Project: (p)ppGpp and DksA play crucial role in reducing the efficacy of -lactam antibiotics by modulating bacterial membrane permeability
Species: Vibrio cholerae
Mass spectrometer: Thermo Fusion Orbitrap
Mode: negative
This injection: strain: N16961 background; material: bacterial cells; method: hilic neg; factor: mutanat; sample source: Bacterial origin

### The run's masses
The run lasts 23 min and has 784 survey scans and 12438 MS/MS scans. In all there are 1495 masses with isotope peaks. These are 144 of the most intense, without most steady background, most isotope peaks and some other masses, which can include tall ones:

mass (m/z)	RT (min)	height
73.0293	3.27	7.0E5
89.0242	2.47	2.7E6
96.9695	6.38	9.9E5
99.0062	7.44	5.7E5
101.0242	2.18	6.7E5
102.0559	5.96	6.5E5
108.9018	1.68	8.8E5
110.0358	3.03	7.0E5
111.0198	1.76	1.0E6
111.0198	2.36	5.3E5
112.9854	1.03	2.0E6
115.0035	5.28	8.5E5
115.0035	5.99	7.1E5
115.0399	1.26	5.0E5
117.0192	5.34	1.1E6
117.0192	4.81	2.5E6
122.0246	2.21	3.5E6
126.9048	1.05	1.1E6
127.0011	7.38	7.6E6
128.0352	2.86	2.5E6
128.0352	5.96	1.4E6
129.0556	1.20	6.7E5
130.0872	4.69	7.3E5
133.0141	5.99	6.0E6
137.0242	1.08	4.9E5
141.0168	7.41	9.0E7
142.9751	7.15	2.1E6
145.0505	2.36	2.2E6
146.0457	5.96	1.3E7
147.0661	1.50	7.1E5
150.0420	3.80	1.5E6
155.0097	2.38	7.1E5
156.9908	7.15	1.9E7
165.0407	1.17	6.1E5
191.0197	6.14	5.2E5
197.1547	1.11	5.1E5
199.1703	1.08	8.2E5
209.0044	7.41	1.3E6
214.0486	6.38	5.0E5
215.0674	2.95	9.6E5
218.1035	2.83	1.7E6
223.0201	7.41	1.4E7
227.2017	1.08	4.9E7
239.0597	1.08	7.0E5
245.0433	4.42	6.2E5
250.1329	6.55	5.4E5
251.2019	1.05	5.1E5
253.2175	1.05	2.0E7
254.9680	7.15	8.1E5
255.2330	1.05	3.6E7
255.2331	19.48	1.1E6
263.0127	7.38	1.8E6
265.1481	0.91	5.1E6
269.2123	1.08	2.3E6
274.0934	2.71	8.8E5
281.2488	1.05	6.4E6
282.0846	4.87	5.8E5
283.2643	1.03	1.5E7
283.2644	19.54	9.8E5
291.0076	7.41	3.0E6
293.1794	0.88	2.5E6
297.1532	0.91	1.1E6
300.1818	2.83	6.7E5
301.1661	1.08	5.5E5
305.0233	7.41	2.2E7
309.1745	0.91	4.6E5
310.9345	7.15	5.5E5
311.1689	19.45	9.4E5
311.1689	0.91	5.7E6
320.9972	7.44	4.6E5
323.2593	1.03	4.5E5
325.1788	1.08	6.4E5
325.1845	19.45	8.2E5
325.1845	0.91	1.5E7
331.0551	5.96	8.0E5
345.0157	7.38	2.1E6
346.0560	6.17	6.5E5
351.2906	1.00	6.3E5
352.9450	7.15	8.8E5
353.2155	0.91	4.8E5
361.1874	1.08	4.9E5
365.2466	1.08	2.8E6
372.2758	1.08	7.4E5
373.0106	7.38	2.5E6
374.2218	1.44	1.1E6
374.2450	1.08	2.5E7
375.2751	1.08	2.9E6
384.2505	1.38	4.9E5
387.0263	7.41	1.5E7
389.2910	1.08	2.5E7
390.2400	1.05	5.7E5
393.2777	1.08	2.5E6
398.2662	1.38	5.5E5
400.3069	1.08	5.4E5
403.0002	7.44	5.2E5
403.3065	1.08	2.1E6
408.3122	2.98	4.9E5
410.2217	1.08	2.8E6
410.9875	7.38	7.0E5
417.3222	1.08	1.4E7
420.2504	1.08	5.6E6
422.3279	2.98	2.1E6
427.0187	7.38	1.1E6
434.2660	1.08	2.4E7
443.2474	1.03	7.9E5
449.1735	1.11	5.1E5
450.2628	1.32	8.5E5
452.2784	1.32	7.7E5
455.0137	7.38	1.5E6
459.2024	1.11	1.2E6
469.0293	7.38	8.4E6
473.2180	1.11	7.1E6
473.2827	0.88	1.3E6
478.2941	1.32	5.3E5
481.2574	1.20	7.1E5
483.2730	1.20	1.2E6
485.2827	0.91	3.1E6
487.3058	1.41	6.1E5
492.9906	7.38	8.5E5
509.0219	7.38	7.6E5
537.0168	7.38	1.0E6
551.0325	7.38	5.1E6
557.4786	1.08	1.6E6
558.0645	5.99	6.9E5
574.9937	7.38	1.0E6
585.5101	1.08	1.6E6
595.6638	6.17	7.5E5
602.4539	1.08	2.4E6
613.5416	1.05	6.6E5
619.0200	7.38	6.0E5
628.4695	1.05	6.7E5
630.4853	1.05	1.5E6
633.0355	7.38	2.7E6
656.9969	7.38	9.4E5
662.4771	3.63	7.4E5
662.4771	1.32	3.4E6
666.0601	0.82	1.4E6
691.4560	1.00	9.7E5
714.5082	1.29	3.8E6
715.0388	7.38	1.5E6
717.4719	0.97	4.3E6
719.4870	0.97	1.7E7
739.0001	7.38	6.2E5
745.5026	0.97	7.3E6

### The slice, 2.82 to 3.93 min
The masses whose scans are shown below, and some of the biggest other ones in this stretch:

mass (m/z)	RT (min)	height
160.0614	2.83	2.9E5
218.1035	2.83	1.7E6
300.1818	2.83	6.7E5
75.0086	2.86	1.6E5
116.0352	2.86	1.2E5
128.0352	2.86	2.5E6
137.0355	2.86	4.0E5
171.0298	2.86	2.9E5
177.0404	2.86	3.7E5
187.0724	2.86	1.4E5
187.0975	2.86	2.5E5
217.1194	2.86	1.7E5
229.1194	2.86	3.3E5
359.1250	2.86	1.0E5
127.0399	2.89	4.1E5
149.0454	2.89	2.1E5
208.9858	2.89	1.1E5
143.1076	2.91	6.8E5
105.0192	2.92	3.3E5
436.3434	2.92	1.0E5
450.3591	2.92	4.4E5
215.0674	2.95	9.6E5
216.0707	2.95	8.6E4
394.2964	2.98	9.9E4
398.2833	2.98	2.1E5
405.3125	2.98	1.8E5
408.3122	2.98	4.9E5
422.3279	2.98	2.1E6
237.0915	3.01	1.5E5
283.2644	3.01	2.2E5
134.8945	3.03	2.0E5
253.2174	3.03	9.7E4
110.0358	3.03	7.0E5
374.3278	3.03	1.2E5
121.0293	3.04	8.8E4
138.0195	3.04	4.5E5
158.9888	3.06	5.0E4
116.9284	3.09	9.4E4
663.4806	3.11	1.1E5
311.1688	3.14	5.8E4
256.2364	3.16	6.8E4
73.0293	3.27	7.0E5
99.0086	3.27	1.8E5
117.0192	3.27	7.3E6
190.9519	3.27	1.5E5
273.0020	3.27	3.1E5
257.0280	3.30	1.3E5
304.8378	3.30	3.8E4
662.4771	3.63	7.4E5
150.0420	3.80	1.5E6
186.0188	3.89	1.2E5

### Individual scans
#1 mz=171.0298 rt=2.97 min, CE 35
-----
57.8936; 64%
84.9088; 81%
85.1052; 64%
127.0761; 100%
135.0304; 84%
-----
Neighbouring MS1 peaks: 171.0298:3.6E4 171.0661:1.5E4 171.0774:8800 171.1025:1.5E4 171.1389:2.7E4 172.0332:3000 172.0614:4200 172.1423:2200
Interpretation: The ion is C7H7O5-. This scan alone may not settle the call. Much of the strong signal is not assigned to this ion. The spectrum may be mixed.

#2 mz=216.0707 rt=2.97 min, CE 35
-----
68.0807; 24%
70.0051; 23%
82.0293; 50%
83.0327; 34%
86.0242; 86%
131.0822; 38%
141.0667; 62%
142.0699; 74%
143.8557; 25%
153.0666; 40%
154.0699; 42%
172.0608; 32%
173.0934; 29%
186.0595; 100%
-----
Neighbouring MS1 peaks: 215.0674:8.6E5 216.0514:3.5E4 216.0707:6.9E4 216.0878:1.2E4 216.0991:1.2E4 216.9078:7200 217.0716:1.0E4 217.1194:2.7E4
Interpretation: C8H11N2O5-; most likely C8H12N2O5 as [M-H]-. No structure assigned. What was isolated is the M+1 isotope of that ion.

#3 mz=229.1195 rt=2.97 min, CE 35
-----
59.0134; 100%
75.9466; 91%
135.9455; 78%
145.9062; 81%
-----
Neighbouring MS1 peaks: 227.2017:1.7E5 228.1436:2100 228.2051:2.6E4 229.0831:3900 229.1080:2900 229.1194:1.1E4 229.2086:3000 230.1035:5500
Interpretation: The ion is C10H17N2O4-. This scan alone may not settle the call. Much of the strong signal is not assigned to this ion. The spectrum may be mixed.

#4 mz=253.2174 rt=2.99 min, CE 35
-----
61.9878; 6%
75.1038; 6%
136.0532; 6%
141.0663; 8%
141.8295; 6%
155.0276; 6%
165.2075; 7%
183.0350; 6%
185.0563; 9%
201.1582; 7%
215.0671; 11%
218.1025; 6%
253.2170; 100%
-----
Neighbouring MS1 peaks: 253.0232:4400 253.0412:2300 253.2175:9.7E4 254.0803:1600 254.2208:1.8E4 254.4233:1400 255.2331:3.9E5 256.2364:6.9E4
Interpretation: Ion formula probably C16H29O2-. This scan alone may not settle the call.

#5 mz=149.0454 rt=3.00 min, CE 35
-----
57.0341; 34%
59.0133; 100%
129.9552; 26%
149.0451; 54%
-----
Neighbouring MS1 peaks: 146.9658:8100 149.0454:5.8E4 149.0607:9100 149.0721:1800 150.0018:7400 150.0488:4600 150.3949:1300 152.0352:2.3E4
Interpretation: C5H9O5-; most likely C5H10O5 as [M-H]-. No structure assigned.
Peaks: 149.0451 C5H9O5- (precursor); 59.0133 C2H3O2- (C3H6O3 lost); 57.0341 C3H5O- (C2H4O4 lost)

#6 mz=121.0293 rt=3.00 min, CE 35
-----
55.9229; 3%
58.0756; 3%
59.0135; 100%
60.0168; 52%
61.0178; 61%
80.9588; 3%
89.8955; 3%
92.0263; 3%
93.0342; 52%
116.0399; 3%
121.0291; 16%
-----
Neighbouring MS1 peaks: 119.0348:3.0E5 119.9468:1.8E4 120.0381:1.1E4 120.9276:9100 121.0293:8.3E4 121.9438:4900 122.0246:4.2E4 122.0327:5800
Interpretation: C7H5O2-; most likely C7H6O2 as [M-H]-. No structure assigned.

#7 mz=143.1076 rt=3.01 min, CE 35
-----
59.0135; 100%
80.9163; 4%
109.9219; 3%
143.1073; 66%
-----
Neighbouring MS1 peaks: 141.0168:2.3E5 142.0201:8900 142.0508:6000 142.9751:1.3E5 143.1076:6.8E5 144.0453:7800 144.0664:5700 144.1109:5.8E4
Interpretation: C8H15O2-; most likely C8H16O2 as [M-H]-. No structure assigned.
Peaks: 143.1073 C8H15O2- (precursor); 59.0135 C2H3O2- (C6H12 lost)
Candidates for C8H16O2 [M-H]-, with the chance of each: Hexyl acetate, CCCCCCOC(C)=O: 0.25; none of these: 0.75

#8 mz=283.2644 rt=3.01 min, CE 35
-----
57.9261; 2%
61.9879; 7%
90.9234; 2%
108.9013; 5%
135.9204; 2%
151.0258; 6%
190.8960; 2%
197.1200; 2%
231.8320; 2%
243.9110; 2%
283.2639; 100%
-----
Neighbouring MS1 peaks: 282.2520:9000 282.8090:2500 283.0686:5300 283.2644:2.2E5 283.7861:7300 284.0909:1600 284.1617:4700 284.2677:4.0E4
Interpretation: Ion formula probably C18H35O2-.

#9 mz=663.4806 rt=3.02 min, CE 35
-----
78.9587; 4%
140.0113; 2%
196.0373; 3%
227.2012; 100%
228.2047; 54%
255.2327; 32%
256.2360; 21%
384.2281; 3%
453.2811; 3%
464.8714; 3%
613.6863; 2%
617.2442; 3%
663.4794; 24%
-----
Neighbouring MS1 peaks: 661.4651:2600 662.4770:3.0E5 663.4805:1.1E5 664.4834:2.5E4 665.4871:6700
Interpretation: [M-H]- of PE 30:0, C35H70NO8P. What was isolated is the M+1 isotope of that ion.

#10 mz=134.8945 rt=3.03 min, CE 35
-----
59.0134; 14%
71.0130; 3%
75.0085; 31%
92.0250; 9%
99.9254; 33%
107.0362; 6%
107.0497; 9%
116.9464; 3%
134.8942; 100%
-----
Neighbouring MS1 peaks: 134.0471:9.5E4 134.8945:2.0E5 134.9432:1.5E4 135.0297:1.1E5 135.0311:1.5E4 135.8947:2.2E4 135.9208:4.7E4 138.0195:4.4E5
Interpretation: No confident match or formula.

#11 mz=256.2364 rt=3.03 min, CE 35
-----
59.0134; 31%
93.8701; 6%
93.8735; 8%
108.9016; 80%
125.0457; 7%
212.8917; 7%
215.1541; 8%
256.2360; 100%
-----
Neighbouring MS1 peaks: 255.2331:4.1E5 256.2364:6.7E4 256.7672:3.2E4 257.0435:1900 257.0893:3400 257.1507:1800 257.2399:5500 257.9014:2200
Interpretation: The ion is C16H31O2-. What was isolated is the M+1 isotope of that ion.

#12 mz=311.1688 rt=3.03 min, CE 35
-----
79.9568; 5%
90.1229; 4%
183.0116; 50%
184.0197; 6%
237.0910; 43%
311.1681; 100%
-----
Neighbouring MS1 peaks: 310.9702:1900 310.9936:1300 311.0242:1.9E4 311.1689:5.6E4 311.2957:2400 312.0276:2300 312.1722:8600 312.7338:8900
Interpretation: C17H27O3S-; most likely C17H28O3S as [M-H]-. No structure assigned. Likely class: Benzene and substituted derivatives. This scan alone may not settle the call.
Peaks: 311.1681 C17H27O3S- (precursor); 184.0197 C8H8O3S-•; 183.0116 C8H7O3S-
Candidates for C17H28O3S [M-H]-, with the chance of each: 4-undecan-3-ylbenzenesulfonic acid, CCCCCCCCC(CC)c1ccc(S(=O)(=O)O)cc1: 0.12; 4-undecan-6-ylbenzenesulfonic acid, CCCCCC(CCCCC)c1ccc(S(=O)(=O)O)cc1: 0.10; C11-LAS, CCCCCCC(CCCC)c1ccc(S(=O)(=O)O)cc1: 0.06; 4-undecan-2-ylbenzenesulfonic acid, CCCCCCCCCC(C)c1ccc(S(=O)(=O)O)cc1: 0.06; none of these: 0.66

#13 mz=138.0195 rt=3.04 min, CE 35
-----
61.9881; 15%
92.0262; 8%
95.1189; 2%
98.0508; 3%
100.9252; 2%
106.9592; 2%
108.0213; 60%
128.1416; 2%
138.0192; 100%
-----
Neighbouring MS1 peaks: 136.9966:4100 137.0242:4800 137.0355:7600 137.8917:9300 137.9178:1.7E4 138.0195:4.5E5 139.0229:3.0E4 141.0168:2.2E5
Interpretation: The ion is C6H4NO3-.

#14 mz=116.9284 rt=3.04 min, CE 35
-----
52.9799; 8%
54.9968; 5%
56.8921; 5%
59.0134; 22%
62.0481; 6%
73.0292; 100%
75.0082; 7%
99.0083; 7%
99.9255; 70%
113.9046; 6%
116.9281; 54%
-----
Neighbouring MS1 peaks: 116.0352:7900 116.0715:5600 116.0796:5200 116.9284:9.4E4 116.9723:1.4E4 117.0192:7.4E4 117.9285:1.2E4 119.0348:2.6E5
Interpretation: No annotation.

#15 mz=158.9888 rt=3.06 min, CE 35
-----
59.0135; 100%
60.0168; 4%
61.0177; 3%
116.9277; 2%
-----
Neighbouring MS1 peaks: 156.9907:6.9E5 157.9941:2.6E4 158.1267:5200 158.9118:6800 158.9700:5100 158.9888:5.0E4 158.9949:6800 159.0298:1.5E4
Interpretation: Ranked ion formulas (unconfirmed): C3H8ClO3S- 0.15.

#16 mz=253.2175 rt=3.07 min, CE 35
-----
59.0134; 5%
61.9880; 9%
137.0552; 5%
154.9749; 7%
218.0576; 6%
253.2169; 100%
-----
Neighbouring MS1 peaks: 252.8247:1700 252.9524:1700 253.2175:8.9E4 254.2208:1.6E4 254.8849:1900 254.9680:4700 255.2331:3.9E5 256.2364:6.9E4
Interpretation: The ion is C16H29O2-. This scan alone may not settle the call.

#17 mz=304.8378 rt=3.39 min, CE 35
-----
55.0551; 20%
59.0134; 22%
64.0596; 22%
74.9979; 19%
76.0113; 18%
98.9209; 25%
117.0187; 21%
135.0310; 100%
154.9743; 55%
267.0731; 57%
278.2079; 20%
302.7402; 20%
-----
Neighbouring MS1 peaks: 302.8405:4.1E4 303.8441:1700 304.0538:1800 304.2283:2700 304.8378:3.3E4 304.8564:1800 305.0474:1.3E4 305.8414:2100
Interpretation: Not annotated.

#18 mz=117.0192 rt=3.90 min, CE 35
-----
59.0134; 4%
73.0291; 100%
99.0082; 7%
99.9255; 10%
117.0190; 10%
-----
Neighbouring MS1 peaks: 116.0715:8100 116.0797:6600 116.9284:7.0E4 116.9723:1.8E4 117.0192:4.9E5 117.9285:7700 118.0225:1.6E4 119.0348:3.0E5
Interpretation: Likely Succinic acid, O=C(O)CCC(=O)O (C4H6O4, [M-H]-).
Peaks: 117.0190 C4H5O4- (precursor); 99.0082 C4H3O3- (H2O lost); 73.0291 C3H5O2- (CO2 lost); 59.0134 C2H3O2- acetate or sugar cross-ring ion
Candidates for C4H6O4 [M-H]-, with the chance of each: Succinic acid, O=C(O)CCC(=O)O: 0.77; none of these: 0.23

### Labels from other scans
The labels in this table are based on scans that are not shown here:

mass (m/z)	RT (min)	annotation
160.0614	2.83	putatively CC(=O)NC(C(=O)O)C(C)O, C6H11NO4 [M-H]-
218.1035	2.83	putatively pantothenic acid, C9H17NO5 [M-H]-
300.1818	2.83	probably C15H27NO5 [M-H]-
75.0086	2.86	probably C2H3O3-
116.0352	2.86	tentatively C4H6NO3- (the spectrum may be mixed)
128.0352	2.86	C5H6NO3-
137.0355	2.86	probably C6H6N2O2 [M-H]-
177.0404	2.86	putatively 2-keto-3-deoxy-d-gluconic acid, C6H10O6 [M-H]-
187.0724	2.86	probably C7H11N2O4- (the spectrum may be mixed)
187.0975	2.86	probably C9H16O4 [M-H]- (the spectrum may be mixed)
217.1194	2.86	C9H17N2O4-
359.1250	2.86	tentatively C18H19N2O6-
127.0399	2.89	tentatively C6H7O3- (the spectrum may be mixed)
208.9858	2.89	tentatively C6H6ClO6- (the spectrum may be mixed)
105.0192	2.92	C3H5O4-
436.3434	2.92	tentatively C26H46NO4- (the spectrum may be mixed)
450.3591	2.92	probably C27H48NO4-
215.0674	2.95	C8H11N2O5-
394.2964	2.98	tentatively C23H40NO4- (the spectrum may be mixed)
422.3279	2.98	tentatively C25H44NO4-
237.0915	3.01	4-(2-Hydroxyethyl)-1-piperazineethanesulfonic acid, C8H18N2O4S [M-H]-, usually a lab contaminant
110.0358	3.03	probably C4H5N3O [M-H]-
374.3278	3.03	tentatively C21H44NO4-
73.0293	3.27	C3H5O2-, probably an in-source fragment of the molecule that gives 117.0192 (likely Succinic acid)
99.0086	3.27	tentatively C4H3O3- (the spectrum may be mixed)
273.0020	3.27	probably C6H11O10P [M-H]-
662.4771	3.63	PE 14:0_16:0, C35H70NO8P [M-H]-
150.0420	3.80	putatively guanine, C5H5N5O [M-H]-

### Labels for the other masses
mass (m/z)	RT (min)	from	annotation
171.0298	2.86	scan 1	probably C7H7O5- (the spectrum may be mixed)
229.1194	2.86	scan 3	probably C10H17N2O4- (the spectrum may be mixed)
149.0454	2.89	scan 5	probably C5H10O5 [M-H]-
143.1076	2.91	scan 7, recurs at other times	probably C8H16O2 [M-H]- (perhaps background, or a peak's tail)
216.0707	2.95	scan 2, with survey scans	probably an isotope peak of 215.0674
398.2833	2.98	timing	probably [M+Cl]- of the molecule that gives 422.3279 (tentatively C23H41NO2)
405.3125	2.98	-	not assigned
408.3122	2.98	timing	probably [M+HCOO]- of the molecule that gives 422.3279 (tentatively C23H41NO2)
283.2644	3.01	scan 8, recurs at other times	tentatively C18H35O2- (perhaps background, or a peak's tail)
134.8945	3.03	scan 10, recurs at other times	not assigned (perhaps background, or a peak's tail)
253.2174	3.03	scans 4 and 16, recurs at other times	tentatively C16H29O2- (perhaps background, or a peak's tail)
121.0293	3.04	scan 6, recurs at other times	probably C7H6O2 [M-H]- (perhaps background, or a peak's tail)
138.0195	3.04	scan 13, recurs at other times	probably C6H4NO3- (perhaps background, or a peak's tail)
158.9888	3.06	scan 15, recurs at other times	not assigned (perhaps background, or a peak's tail)
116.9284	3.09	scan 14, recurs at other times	not assigned (perhaps background, or a peak's tail)
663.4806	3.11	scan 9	perhaps an isotope peak of C35H69NO8P-
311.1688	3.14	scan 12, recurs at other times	probably C17H28O3S [M-H]- (perhaps background, or a peak's tail)
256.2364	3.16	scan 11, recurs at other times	perhaps an isotope peak of C16H31O2- (perhaps background, or a peak's tail)
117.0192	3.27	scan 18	likely Succinic acid, C4H6O4 [M-H]-
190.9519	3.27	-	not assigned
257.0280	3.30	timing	probably [2M+Na-2H]- of the molecule that gives 117.0192 (likely Succinic acid)
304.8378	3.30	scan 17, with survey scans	probably an isotope peak of 302.8405
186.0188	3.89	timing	probably [M+Cl]- of the molecule that gives 150.0420 (putatively guanine)

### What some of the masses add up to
- At 2.98 min, 3 masses probably come from one molecule, C23H41NO2: 422.3279 [M+CH3COO]-, 408.3122 [M+HCOO]- and 398.2833 [M+Cl]-.
- At 3.27 min, 3 masses probably come from one molecule, likely Succinic acid (C4H6O4): 117.0192 [M-H]-, 257.0280 [2M+Na-2H]- and 73.0293 fragment.
- At 3.80 min, 2 masses probably come from one molecule, putatively guanine (C5H5N5O): 150.0420 [M-H]- and 186.0188 [M+Cl]-.